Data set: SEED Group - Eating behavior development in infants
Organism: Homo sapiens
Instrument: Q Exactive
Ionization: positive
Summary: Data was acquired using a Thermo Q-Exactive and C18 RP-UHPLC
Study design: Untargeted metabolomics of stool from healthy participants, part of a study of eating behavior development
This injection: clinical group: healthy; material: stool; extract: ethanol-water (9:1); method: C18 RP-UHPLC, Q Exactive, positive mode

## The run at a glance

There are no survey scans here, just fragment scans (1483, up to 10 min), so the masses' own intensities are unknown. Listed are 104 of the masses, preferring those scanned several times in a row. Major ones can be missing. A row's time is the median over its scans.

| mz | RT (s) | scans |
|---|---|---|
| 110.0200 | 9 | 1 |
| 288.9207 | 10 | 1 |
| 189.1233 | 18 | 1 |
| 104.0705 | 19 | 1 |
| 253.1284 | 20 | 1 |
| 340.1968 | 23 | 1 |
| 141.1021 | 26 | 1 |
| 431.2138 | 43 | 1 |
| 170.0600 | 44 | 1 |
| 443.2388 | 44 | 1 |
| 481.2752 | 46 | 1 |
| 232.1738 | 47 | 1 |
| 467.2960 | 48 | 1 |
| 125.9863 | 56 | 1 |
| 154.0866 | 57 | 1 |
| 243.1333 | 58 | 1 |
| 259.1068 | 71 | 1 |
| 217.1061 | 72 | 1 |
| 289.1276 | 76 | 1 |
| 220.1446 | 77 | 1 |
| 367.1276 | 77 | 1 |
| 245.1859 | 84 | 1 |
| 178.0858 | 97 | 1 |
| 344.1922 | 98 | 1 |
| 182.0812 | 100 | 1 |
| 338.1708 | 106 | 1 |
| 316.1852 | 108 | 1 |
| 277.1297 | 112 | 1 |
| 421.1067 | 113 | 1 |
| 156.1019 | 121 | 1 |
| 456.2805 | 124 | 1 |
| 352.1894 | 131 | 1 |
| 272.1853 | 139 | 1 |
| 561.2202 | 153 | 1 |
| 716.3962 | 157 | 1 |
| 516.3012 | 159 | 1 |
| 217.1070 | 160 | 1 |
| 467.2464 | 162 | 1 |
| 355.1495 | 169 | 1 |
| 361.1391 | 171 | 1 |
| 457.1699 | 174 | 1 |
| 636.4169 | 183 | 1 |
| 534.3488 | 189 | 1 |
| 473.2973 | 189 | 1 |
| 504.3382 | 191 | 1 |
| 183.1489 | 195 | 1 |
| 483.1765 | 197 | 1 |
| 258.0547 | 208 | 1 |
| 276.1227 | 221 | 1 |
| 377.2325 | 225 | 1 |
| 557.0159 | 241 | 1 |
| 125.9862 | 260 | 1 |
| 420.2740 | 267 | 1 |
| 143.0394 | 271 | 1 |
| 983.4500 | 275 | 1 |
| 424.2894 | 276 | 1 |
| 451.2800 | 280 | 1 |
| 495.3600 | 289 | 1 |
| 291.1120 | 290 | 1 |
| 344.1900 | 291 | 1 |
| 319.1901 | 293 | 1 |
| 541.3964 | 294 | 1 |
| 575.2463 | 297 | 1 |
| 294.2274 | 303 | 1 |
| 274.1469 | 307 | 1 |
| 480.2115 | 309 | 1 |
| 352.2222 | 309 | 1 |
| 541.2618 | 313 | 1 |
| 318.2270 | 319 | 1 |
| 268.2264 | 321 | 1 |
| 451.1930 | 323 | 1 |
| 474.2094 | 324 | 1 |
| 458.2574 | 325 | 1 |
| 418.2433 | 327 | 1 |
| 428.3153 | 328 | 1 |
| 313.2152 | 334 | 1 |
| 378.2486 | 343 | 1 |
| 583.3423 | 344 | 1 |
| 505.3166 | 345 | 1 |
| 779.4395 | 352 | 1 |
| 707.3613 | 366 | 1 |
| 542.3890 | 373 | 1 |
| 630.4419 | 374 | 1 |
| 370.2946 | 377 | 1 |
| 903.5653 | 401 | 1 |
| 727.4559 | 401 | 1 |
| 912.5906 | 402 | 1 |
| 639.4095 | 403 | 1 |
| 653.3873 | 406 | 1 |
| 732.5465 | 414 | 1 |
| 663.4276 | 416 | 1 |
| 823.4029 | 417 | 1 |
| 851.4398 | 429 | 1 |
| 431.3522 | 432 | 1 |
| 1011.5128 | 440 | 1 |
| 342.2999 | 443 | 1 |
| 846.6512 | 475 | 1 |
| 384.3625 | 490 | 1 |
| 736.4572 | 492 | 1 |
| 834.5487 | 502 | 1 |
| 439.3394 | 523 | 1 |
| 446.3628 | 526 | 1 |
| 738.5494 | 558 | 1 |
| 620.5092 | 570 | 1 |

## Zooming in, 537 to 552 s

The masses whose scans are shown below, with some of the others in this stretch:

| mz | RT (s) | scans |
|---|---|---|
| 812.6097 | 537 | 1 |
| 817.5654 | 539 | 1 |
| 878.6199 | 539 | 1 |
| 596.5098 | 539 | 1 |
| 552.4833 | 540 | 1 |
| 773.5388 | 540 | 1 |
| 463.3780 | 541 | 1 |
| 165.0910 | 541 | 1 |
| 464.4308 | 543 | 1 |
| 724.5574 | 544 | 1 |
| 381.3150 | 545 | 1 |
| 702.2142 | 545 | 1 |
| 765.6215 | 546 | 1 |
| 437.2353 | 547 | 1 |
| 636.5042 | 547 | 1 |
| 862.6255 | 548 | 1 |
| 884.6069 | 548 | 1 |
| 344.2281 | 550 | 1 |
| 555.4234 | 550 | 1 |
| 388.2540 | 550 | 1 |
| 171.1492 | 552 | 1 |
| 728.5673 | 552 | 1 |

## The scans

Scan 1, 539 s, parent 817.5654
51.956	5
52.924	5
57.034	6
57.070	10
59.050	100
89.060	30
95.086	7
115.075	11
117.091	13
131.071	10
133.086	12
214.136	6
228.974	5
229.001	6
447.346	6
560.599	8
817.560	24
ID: Tentatively CCCCCCCCCCCC(=O)OCCOCCOCCOCCOCCOCCOCCOCCOCCOCCOC(=O)CCCCCCCCC or a related isomer (C42H82O13, [M+Na]+). This scan alone may not settle the call.
Peaks:
  57.034 C3H5O+
  57.070 C4H9+
  59.050 C3H7O+
  89.060 C4H9O2+
  95.086 C7H11+
  115.075 C6H11O2+
  117.091 C6H13O2+
  131.071 C6H11O3+
  817.560 C42H82NaO13+ precursor

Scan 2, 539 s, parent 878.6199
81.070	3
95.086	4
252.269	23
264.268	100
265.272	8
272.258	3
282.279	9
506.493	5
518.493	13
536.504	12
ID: Tentatively the lipid Hex2Cer 34:1;O3 (C46H87NO14, [M+H]+).
Peaks:
  252.269 C17H34N+
  264.268 C18H34N+
  282.279 C18H36NO+
  506.493 C33H64NO2+
  518.493 C34H64NO2+
  536.504 C34H66NO3+

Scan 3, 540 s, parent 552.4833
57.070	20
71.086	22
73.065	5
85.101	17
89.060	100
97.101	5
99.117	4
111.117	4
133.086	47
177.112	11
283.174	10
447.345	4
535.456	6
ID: Tentatively CCCCCCCCCCCCCCCCCCOCCOCCOCCOCCOCCOCCO or a related isomer (C30H62O7, [M+NH4]+). Likely class: Organooxygen compounds.
Peaks:
  57.070 C4H9+
  71.086 C5H11+
  73.065 C4H9O+
  85.101 C6H13+
  97.101 C7H13+
  111.117 C8H15+
  283.174 C12H27O7+
  535.456 C30H63O7+ (loss of NH3)

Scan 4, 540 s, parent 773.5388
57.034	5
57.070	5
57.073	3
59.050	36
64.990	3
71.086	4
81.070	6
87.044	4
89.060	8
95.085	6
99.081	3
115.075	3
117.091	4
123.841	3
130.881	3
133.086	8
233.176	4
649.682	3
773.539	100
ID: Tentatively CCCCCCCCCCCC(=O)OCCOCCOCCOCCOCCOCCOCCOCCOCCOC(=O)CCCCCCCCC or a related isomer (C40H78O12, [M+Na]+). Likely class: Glycerolipids. Another ion of the same compound would help confirm this.
Peaks:
  57.034 C3H5O+
  57.070 C4H9+
  59.050 C3H7O+
  71.086 C5H11+
  81.070 C6H9+
  87.044 C4H7O2+
  89.060 C4H9O2+
  95.085 C7H11+
  99.081 C6H11O+
  115.075 C6H11O2+
  117.091 C6H13O2+
  773.539 C40H78NaO12+ precursor

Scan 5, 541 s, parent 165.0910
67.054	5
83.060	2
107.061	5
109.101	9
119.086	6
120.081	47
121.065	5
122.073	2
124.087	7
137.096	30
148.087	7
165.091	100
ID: Neutral losses: CO to 137.096, CH2O2 to 119.086. Small ions: 121.065 C8H9O+, 120.081 C8H10N+, 119.086 C9H11+, 109.101 C8H13+, 107.061 C6H7N2+, 67.054 C5H7+.

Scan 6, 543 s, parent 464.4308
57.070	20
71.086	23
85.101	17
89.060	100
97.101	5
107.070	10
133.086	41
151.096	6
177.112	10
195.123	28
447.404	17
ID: Tentatively 2-[2-[2-(2-octadecoxyethoxy)ethoxy]ethoxy]ethanol, CCCCCCCCCCCCCCCCCCOCCOCCOCCOCCO or a related isomer (C26H54O5, [M+NH4]+). Likely class: Organooxygen compounds.
Peaks:
  57.070 C4H9+
  71.086 C5H11+
  85.101 C6H13+
  97.101 C7H13+
  107.070 C4H11O3+
  151.096 C6H15O4+
  195.123 C8H19O5+
  447.404 C26H55O5+ (loss of NH3)

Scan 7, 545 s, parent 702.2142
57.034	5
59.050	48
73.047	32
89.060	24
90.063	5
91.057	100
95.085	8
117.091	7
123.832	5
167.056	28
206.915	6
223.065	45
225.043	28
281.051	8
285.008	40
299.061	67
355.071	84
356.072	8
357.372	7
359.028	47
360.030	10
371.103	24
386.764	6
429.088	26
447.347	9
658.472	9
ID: Likely siloxane background ion.

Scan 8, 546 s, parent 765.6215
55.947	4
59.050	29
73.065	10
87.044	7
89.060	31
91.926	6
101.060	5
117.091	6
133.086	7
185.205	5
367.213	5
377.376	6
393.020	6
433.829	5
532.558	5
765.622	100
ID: Tentatively CCCCCCCCCCCCCCCCCC(=O)OCCOCCOCCOCCOCCOC(=O)CCCCCCCCCCCCCCC or a related isomer (C44H86O8, [M+Na]+). Another ion of the same compound would help confirm this.
Peaks:
  59.050 C3H7O+
  73.065 C4H9O+
  87.044 C4H7O2+
  101.060 C5H9O2+
  117.091 C6H13O2+
  765.622 C44H86NaO8+ precursor

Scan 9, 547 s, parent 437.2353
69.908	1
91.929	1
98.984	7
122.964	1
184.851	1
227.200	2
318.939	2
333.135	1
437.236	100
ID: Likely Nonaethylene glycol, OCCOCCOCCOCCOCCOCCOCCOCCOCCO (C18H38O10, [M+Na]+). Likely class: Organooxygen compounds. Another ion of the same compound would help confirm this.
Peaks:
  227.200 C14H27O2+
  437.236 C18H38NaO10+ precursor

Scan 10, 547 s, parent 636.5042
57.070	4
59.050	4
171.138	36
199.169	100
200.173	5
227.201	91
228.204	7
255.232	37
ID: [M+NH4]+ of C34H66O9; probably CCCCCCCCCCCC(=O)OCCOCCOCCOCCOCCOCCOC(=O)CCCCCCCCC or a near isomer.
Peaks:
  171.138 C10H19O2+
  199.169 C12H23O2+
  227.201 C14H27O2+
  255.232 C16H31O2+

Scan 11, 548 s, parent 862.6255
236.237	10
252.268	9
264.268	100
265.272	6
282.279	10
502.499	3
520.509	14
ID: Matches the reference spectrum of Hex2Cer 18:1;O2/16:0: C46H87NO13, ion [M+H]+. Belongs to dihexosylceramide.
Peaks:
  252.268 C17H34N+
  264.268 C18H34N+
  282.279 C18H36NO+
  502.499 C34H64NO+
  520.509 C34H66NO2+

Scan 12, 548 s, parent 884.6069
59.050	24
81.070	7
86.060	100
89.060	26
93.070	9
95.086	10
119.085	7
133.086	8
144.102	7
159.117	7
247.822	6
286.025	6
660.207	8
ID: Elutes with scan 11, and together they fit one molecule, C46H87NO13, as [M+H]+ there and [M+Na]+ here. Tentatively the lipid Hex2Cer 34:1;O2 (C46H87NO13, [M+Na]+). Another ion of the same compound would help confirm this.
Peaks:
  59.050 C3H7O+
  81.070 C6H9+
  86.060 C4H8NO+
  93.070 C7H9+
  95.086 C7H11+
  119.085 C9H11+
  144.102 C7H14NO2+
  159.117 C12H15+

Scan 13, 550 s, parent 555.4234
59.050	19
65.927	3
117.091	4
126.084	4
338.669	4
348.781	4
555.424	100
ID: Ion C30H60NaO7+, likely [M+Na]+ of C30H60O7; structure open. Another ion of the same compound would help confirm this.
Peaks:
  59.050 C3H7O+
  117.091 C6H13O2+
  555.424 C30H60NaO7+ precursor

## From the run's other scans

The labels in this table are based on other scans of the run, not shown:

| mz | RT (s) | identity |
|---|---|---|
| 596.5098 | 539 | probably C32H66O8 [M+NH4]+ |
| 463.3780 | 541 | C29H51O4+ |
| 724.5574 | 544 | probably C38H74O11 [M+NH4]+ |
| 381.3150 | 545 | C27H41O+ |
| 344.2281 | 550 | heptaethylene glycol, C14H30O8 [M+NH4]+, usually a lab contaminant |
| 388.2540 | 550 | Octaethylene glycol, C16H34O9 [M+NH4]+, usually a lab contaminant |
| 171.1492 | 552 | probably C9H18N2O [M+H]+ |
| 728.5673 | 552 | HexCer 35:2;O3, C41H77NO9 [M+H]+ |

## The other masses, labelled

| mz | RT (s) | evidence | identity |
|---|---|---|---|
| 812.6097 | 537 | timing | probably [M+NH4]+ of the molecule that gives 817.5654 (C42H82O13), usually a lab contaminant |
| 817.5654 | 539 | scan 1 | tentatively CCCCCCCCCCCC(=O)OCCOCCOCCOCCOCCOCCOCCOCCOCCOCCOC(=O)CCCCCCCCC or an isomer, C42H82O13 [M+Na]+, usually a lab contaminant |
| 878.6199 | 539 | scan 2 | tentatively Hex2Cer 34:1;O3, C46H87NO14 [M+H]+ |
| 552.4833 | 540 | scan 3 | tentatively CCCCCCCCCCCCCCCCCCOCCOCCOCCOCCOCCOCCO or an isomer, C30H62O7 [M+NH4]+, usually a lab contaminant |
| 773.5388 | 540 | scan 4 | tentatively CCCCCCCCCCCC(=O)OCCOCCOCCOCCOCCOCCOCCOCCOCCOC(=O)CCCCCCCCC or an isomer, C40H78O12 [M+Na]+, usually a lab contaminant |
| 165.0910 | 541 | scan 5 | not assigned |
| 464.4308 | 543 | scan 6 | tentatively 2-[2-[2-(2-octadecoxyethoxy)ethoxy]ethoxy]ethanol or an isomer, C26H54O5 [M+NH4]+, usually a lab contaminant |
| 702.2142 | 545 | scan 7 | probably a siloxane background ion |
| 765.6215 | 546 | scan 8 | tentatively CCCCCCCCCCCCCCCCCC(=O)OCCOCCOCCOCCOCCOC(=O)CCCCCCCCCCCCCCC or an isomer, C44H86O8 [M+Na]+, usually a lab contaminant |
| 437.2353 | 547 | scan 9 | likely Nonaethylene glycol, C18H38O10 [M+Na]+, usually a lab contaminant |
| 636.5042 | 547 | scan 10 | likely CCCCCCCCCCCC(=O)OCCOCCOCCOCCOCCOCCOC(=O)CCCCCCCCC or an isomer, C34H66O9 [M+NH4]+, usually a lab contaminant |
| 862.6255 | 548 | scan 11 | putatively Hex2Cer 18:1;O2/16:0, C46H87NO13 [M+H]+ |
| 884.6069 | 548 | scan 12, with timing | probably [M+Na]+ of the molecule that gives 862.6255 (putatively Hex2Cer 18:1;O2/16:0) |
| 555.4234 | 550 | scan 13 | probably C30H60O7 [M+Na]+ |

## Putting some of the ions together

- At 539 s, 2 masses probably come from one molecule, tentatively CCCCCCCCCCCC(=O)OCCOCCOCCOCCOCCOCCOCCOCCOCCOCCOC(=O)CCCCCCCCC or an isomer (C42H82O13), usually a lab contaminant: 817.5654 [M+Na]+ and 812.6097 [M+NH4]+.
- At 548 s, 2 masses probably come from one molecule, putatively Hex2Cer 18:1;O2/16:0 (C46H87NO13): 862.6255 [M+H]+ and 884.6069 [M+Na]+.